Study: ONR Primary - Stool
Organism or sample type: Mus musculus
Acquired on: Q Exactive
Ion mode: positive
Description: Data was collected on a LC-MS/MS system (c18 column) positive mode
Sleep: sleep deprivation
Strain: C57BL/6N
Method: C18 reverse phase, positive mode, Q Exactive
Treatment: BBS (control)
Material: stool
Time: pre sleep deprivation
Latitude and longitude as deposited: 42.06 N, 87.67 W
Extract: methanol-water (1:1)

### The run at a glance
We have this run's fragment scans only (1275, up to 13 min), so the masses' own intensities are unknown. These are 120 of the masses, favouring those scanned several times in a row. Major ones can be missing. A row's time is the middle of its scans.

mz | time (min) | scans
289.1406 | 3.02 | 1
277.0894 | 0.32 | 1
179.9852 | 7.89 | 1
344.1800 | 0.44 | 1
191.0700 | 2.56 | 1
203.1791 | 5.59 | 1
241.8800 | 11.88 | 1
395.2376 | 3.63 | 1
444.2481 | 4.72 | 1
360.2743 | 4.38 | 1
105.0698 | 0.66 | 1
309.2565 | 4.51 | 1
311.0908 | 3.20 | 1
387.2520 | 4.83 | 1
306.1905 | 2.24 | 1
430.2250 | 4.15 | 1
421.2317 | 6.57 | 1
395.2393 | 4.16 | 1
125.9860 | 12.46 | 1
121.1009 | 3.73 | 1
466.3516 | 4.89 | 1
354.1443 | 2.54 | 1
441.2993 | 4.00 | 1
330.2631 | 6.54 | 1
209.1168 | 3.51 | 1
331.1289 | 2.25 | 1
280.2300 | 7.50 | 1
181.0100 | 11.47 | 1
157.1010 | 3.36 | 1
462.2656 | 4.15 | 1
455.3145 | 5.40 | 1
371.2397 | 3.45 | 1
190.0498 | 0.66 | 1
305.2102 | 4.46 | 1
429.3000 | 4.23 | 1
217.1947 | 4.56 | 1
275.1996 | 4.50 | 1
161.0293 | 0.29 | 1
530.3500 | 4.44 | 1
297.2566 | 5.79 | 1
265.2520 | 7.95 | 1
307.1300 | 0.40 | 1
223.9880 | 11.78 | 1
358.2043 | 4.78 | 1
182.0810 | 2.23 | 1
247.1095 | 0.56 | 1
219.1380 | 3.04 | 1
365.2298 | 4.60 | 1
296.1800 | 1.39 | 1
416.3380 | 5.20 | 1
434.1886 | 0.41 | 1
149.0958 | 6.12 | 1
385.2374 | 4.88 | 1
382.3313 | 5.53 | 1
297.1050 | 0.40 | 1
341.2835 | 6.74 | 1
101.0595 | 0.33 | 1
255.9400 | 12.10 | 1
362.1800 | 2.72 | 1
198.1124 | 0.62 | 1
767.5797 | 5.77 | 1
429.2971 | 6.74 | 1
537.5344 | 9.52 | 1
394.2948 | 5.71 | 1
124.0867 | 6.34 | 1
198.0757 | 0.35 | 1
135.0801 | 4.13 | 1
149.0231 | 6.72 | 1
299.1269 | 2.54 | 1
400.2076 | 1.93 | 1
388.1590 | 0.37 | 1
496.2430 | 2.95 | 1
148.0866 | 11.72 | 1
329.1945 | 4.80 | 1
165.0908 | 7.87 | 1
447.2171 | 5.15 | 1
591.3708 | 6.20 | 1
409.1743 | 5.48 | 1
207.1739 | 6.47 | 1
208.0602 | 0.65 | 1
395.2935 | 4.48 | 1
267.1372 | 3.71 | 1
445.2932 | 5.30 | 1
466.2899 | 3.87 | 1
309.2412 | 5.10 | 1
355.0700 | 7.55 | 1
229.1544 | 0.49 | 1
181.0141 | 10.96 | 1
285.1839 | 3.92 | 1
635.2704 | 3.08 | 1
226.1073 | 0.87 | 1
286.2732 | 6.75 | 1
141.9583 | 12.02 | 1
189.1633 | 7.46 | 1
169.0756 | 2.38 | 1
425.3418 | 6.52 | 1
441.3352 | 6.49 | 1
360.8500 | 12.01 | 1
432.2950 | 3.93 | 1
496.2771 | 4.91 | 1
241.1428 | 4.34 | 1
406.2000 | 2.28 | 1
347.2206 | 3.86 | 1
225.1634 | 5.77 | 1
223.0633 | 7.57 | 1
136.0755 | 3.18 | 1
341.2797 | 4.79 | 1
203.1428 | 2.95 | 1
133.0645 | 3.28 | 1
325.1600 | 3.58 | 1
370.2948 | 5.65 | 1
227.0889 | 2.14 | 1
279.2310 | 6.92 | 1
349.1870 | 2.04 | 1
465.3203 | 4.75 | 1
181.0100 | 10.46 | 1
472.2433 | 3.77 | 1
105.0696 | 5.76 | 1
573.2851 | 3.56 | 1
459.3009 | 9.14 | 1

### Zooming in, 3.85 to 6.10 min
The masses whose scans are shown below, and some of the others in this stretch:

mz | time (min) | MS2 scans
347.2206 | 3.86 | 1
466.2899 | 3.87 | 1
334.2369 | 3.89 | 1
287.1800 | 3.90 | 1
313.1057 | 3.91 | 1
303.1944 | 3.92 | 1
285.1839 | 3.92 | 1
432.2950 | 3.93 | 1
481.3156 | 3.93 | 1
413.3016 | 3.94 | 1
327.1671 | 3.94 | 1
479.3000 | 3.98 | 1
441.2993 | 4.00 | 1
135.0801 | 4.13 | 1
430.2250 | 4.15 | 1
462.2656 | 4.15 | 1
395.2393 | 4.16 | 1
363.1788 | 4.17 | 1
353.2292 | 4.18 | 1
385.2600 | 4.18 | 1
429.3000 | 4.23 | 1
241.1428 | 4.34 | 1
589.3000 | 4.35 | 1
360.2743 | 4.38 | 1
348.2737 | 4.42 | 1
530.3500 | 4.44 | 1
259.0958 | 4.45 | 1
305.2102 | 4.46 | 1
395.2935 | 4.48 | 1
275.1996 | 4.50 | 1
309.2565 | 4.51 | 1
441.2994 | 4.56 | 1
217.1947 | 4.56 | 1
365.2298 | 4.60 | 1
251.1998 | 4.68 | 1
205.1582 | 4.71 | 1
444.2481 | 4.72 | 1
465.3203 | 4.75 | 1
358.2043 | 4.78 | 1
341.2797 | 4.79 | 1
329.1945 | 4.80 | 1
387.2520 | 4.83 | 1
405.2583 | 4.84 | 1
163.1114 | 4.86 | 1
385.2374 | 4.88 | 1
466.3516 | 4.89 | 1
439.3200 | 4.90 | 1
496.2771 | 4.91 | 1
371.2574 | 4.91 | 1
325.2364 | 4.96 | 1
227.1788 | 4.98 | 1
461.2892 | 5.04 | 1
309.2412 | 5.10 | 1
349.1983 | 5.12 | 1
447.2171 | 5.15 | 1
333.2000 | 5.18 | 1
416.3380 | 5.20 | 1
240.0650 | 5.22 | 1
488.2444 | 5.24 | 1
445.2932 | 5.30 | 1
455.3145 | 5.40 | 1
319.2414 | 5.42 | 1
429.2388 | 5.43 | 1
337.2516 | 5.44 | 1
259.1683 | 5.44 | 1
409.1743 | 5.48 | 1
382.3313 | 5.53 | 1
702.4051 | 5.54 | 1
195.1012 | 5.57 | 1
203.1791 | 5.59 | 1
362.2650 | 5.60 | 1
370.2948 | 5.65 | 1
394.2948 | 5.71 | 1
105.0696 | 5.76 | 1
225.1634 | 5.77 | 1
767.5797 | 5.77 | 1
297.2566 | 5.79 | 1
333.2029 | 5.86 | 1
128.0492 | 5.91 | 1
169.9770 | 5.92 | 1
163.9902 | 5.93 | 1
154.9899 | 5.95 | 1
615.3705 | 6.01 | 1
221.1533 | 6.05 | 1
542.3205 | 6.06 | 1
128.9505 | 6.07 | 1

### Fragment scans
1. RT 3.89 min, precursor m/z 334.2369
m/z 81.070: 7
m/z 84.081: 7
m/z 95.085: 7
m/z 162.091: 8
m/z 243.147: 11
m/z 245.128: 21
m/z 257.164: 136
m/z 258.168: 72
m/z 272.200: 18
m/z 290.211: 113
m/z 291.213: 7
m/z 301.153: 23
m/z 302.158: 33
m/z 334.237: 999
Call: Tentative composition C20H32NO3+. A better scan would help confirm this.

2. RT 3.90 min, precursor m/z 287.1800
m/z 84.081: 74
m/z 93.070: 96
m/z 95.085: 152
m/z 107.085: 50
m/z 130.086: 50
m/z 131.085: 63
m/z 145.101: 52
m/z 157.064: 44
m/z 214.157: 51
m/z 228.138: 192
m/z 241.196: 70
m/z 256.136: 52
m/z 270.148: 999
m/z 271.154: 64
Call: By mass alone: 131.085 C10H11+, 130.086 C6H12NO2+, 95.085 C7H11+, 93.070 C7H9+, 84.081 C5H10N+.

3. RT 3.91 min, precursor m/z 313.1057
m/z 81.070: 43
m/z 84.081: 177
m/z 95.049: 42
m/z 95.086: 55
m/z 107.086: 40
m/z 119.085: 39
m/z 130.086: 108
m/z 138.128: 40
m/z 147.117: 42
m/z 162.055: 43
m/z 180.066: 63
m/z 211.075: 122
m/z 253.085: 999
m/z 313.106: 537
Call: Neutral losses: C2H4O2 to 253.085. By mass alone: 130.086 C6H12NO2+, 95.086 C7H11+, 84.081 C5H10N+. Possible markers: 84.081 (lysine or pipecolate immonium). Formula candidates: C10H21N2O7S+, score 0.24.

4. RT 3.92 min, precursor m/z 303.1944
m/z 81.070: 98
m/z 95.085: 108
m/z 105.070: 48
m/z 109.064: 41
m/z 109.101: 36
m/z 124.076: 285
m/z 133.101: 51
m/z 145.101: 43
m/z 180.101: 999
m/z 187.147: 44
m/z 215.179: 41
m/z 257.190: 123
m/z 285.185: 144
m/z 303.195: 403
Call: Neutral losses: H2O to 285.185, CH2O2 to 257.190. Ion formula C19H27O3+; adduct and structure open. A better scan would help confirm this. Much of the strong signal is not assigned to this ion.

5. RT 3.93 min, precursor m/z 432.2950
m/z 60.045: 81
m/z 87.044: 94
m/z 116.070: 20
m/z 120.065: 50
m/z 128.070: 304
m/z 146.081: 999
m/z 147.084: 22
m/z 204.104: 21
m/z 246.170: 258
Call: Tentative composition C22H42NO7+. A better scan would help confirm this.

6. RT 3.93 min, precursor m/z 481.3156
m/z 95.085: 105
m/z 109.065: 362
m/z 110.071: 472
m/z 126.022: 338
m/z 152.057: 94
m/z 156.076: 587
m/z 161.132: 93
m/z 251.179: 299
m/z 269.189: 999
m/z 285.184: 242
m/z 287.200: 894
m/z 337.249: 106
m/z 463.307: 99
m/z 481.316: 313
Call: Fragment formulas: 287.200 C19H27O2+, 109.065 C7H9O+. C27H45O7+; most likely C27H44O7 as [M+H]+. No structure assigned. Much of the strong signal is not assigned to this ion.

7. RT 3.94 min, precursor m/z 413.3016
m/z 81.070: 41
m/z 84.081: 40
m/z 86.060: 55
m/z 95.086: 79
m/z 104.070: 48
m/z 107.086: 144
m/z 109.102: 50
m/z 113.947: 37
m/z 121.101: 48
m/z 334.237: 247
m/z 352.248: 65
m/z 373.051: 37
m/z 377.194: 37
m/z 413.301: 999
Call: By mass alone: 109.102 C8H13+, 107.086 C8H11+, 104.070 C4H10NO2+, 95.086 C7H11+, 86.060 C4H8NO+. Formula candidates: C22H41N2O5+, score 0.09.

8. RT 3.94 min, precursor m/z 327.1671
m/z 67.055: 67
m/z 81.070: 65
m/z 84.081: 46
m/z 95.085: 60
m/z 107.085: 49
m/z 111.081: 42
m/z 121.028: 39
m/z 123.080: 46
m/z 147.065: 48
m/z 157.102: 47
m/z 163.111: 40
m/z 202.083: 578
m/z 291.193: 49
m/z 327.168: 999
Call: C17H24N2NaO3+; most likely C17H24N2O3 as [M+Na]+. No structure assigned. A better scan would help confirm this.

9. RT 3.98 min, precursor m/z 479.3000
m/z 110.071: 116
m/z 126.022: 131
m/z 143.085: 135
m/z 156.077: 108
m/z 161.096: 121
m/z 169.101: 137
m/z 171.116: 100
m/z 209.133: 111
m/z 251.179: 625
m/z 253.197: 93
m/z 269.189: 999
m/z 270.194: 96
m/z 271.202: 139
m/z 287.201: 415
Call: Peaks explained: 269.189 C19H25O+, 251.179 C19H23+. C27H43O7+; most likely C27H42O7 as [M+H]+. No structure assigned.

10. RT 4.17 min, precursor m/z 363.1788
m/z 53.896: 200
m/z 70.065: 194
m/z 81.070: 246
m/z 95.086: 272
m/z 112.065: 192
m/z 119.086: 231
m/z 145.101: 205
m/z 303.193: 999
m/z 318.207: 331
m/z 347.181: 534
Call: By mass alone: 145.101 C11H13+, 95.086 C7H11+, 81.070 C6H9+, 70.065 C4H8N+. Possible markers: 70.065 (proline immonium).

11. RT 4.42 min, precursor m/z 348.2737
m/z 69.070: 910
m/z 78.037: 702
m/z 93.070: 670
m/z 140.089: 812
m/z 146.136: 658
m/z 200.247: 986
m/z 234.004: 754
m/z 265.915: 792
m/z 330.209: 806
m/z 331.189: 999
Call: Tentative composition C18H38NO5+. A better scan would help confirm this.

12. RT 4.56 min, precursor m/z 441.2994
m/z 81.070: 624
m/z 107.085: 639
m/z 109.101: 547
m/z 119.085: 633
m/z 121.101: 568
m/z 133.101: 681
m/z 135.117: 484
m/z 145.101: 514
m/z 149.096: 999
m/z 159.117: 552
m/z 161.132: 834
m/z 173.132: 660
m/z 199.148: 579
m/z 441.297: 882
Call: By mass alone: 173.132 C13H17+, 161.132 C12H17+, 149.096 C10H13O+, 133.101 C10H13+, 107.085 C8H11+.

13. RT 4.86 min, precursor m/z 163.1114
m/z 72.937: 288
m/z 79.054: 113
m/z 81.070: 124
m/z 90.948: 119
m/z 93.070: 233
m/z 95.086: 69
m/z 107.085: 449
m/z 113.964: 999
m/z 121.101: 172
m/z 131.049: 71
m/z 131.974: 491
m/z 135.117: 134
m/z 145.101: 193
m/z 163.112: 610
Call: Neutral losses: H2O to 145.101, CO to 135.117, C2H2O to 121.101. Peaks explained: 145.101 C11H13+, 135.117 C10H15+, 121.101 C9H13+, 107.085 C8H11+, 93.070 C7H9+, 81.070 C6H9+. Tentative composition C11H15O+.

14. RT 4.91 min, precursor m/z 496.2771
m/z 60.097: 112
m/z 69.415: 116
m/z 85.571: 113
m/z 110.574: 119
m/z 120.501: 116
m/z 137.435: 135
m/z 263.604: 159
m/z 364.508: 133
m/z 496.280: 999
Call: Ion formula C26H39N3NaO5+; adduct and structure open. Another ion of the same compound would help confirm this.

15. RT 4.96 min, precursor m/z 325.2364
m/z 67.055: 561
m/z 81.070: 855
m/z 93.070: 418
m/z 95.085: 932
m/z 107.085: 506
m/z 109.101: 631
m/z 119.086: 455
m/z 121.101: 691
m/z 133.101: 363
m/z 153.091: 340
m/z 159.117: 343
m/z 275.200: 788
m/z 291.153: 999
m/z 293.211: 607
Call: Neutral losses: CH4O to 293.211. Ion formula C19H33O4+; adduct and structure open.

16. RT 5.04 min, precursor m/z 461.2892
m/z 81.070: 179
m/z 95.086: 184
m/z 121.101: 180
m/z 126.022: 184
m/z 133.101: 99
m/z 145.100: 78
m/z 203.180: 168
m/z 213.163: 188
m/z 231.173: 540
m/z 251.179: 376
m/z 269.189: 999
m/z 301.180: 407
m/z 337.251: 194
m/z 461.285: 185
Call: Fragments: 269.189 C19H25O+, 231.173 C16H23O+. C27H41O6+; most likely C27H40O6 as [M+H]+. No structure assigned. Likely class: Steroids and steroid derivatives.

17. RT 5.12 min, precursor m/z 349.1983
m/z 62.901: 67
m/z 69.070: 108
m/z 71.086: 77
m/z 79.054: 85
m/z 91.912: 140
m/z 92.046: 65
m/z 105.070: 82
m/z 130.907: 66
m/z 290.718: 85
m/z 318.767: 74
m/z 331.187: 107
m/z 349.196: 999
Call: C18H30NaO5+; most likely C18H30O5 as [M+Na]+. No structure assigned. A better scan would help confirm this.

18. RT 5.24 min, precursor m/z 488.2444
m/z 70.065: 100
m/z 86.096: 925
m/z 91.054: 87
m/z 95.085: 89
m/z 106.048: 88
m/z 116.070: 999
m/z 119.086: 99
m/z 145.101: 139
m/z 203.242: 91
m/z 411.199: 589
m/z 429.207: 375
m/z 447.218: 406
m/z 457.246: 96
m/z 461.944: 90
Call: By mass alone: 145.101 C11H13+, 119.086 C9H11+, 116.070 C5H10NO2+, 86.096 C5H12N+, 70.065 C4H8N+. Possible markers: 86.096 (leucine or isoleucine immonium).

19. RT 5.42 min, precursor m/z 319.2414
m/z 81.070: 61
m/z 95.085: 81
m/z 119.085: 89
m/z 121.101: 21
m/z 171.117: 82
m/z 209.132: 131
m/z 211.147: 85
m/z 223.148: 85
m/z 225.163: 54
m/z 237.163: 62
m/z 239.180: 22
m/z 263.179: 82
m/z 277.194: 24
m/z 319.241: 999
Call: Neutral losses: C3H6 to 277.194, C4H8 to 263.179. Fragment formulas: 223.148 C17H19+, 211.147 C16H19+, 209.132 C16H17+, 119.085 C9H11+. Tentative composition C24H31+.

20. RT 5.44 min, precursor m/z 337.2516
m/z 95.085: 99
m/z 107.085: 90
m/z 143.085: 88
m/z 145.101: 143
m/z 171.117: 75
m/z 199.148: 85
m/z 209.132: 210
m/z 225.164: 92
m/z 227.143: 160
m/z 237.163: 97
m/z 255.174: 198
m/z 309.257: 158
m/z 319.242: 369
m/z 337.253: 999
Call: Neutral losses: H2O to 319.242, CO to 309.257. Tentative composition C24H33O+. A better scan would help confirm this.

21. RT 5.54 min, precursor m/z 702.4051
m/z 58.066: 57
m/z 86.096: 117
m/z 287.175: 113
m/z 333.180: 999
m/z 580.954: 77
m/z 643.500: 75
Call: By mass alone: 86.096 C5H12N+, 58.066 C3H8N+.

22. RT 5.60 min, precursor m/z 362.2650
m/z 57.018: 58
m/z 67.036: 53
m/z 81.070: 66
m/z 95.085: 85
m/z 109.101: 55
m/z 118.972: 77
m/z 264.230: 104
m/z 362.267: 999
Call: Fragments: 264.230 C15H31NNaO+, 109.101 C8H13+, 95.085 C7H11+, 81.070 C6H9+. C20H37NNaO3+; most likely C20H37NO3 as [M+Na]+. No structure assigned.

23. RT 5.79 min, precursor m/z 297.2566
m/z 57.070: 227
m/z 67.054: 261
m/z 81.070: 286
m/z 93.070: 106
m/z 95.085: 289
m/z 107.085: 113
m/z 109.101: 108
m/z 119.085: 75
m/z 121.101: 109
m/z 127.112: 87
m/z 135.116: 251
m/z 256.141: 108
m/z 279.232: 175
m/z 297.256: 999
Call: Tentative composition C22H33+. A better scan would help confirm this.

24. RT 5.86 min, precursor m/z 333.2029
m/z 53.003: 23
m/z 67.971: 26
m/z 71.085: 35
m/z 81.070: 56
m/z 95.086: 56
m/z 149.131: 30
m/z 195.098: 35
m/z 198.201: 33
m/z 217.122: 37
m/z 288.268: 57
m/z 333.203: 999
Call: Tentative composition C18H30NaO4+. A better scan would help confirm this.

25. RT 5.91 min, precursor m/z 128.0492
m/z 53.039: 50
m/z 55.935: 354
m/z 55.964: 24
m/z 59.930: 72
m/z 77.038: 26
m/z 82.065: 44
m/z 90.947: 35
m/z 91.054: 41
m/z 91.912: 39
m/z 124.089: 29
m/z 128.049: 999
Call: Tentative composition C9H6N+. Another ion of the same compound would help confirm this.

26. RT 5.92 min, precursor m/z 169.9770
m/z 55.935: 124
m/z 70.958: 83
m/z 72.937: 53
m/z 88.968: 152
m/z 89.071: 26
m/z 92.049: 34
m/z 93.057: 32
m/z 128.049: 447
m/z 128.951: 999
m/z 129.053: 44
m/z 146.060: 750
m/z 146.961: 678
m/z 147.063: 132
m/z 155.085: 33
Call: Reads as inorganic or metal-containing ion.

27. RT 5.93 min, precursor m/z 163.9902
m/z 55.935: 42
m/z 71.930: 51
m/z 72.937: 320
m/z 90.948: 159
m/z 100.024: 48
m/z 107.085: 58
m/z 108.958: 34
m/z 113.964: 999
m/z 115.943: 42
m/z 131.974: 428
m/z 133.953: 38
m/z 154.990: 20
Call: Reads as inorganic or metal-containing ion.

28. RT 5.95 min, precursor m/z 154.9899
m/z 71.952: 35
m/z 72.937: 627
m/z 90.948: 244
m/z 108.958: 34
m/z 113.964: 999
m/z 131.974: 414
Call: Reads as inorganic or metal-containing ion.

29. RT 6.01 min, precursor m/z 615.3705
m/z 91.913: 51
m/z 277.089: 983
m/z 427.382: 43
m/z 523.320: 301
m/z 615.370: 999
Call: Tentative composition C31H52N4NaO7+. Another ion of the same compound would help confirm this.

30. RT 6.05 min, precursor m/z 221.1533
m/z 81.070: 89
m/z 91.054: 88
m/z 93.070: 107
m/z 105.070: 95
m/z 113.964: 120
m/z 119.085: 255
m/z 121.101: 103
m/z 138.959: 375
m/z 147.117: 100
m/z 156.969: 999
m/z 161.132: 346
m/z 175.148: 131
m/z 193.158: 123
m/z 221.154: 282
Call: Neutral losses: CO to 193.158, CH2O2 to 175.148, C2H4O2 to 161.132. Tentative composition C14H21O2+. Much of the strong signal is not assigned to this ion.

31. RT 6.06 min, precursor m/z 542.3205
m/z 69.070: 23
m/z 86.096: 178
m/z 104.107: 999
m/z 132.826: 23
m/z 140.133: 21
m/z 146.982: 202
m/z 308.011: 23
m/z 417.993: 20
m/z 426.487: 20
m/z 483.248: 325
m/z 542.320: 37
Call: Neutral losses: C3H9N to 483.248. C26H50NNaO7P+; most likely C26H50NO7P as [M+Na]+. No structure assigned. Likely class: Glycerophospholipids.

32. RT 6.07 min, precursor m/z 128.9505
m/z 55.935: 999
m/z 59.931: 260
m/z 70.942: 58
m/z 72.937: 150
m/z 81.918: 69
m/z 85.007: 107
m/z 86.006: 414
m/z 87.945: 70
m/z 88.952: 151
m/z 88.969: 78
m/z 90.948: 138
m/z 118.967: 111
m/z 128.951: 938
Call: Reads as inorganic or metal-containing ion.

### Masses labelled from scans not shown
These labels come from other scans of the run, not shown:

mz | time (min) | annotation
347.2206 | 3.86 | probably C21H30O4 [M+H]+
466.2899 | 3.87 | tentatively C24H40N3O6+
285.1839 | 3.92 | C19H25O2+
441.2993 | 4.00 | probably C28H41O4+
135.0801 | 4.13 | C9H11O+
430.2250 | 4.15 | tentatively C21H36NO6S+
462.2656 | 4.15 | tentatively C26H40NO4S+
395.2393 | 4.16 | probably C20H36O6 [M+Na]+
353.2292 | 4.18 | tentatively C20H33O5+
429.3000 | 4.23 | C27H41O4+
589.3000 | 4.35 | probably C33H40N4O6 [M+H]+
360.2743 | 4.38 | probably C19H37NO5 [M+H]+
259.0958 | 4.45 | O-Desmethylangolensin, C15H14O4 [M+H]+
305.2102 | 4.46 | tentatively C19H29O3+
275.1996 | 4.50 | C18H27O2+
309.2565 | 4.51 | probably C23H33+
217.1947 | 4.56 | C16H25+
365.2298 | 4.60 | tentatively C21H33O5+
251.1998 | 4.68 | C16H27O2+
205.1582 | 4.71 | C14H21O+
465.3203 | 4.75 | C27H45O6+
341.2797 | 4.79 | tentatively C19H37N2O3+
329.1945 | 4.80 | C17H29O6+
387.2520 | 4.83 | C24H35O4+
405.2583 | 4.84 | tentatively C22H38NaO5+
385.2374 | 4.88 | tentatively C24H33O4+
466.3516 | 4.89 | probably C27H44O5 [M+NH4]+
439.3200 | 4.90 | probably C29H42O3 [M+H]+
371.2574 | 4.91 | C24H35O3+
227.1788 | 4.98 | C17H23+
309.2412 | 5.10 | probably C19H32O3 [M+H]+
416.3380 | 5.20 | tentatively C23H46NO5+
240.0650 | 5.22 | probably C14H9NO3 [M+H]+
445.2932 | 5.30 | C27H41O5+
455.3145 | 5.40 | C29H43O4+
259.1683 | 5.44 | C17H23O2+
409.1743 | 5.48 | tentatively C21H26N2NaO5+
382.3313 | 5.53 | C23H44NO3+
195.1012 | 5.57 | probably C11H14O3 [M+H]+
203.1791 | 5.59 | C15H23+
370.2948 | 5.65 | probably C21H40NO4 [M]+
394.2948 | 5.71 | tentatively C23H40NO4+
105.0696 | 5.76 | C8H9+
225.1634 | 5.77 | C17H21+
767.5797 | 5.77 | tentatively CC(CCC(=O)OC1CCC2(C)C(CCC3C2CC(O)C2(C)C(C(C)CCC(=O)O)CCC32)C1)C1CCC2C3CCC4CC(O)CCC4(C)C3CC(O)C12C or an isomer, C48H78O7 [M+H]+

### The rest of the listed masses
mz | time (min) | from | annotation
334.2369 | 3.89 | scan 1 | tentatively C20H32NO3+
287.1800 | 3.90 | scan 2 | unknown
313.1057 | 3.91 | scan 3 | unknown
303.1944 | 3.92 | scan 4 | probably C19H27O3+ (the spectrum may be mixed)
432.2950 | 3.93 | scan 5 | tentatively C22H42NO7+
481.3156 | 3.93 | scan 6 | probably C27H44O7 [M+H]+ (the spectrum may be mixed)
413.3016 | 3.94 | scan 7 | unknown
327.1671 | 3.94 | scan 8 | probably C17H24N2O3 [M+Na]+
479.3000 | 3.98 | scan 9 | probably C27H42O7 [M+H]+
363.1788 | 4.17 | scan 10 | unknown
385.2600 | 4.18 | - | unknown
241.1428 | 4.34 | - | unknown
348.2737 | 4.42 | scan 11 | tentatively C18H38NO5+
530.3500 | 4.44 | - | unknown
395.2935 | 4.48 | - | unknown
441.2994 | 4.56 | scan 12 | unknown
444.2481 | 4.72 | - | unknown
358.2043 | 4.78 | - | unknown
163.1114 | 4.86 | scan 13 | tentatively C11H15O+
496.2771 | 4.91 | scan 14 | probably C26H39N3NaO5+
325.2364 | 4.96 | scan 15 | C19H33O4+
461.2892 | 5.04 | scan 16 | probably C27H40O6 [M+H]+
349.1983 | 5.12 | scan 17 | probably C18H30O5 [M+Na]+
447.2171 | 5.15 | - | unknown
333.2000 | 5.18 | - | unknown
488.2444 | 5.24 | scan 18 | unknown
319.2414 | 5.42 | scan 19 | tentatively C24H31+
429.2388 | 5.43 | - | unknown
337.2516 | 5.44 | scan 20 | tentatively C24H33O+
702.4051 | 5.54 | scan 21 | unknown
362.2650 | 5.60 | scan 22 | probably C20H37NO3 [M+Na]+
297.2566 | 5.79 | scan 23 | tentatively C22H33+
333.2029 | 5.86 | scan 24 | tentatively C18H30NaO4+
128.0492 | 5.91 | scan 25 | tentatively C9H6N+
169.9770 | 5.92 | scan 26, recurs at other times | probably an inorganic or metal-containing ion (perhaps background, or a peak's tail)
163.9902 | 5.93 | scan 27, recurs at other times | probably an inorganic or metal-containing ion (perhaps background, or a peak's tail)
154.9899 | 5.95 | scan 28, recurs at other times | probably an inorganic or metal-containing ion (perhaps background, or a peak's tail)
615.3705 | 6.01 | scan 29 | tentatively C31H52N4NaO7+
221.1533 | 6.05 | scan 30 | tentatively C14H21O2+ (the spectrum may be mixed)
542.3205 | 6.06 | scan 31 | probably C26H50NO7P [M+Na]+
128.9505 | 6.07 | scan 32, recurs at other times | probably an inorganic or metal-containing ion (perhaps background, or a peak's tail)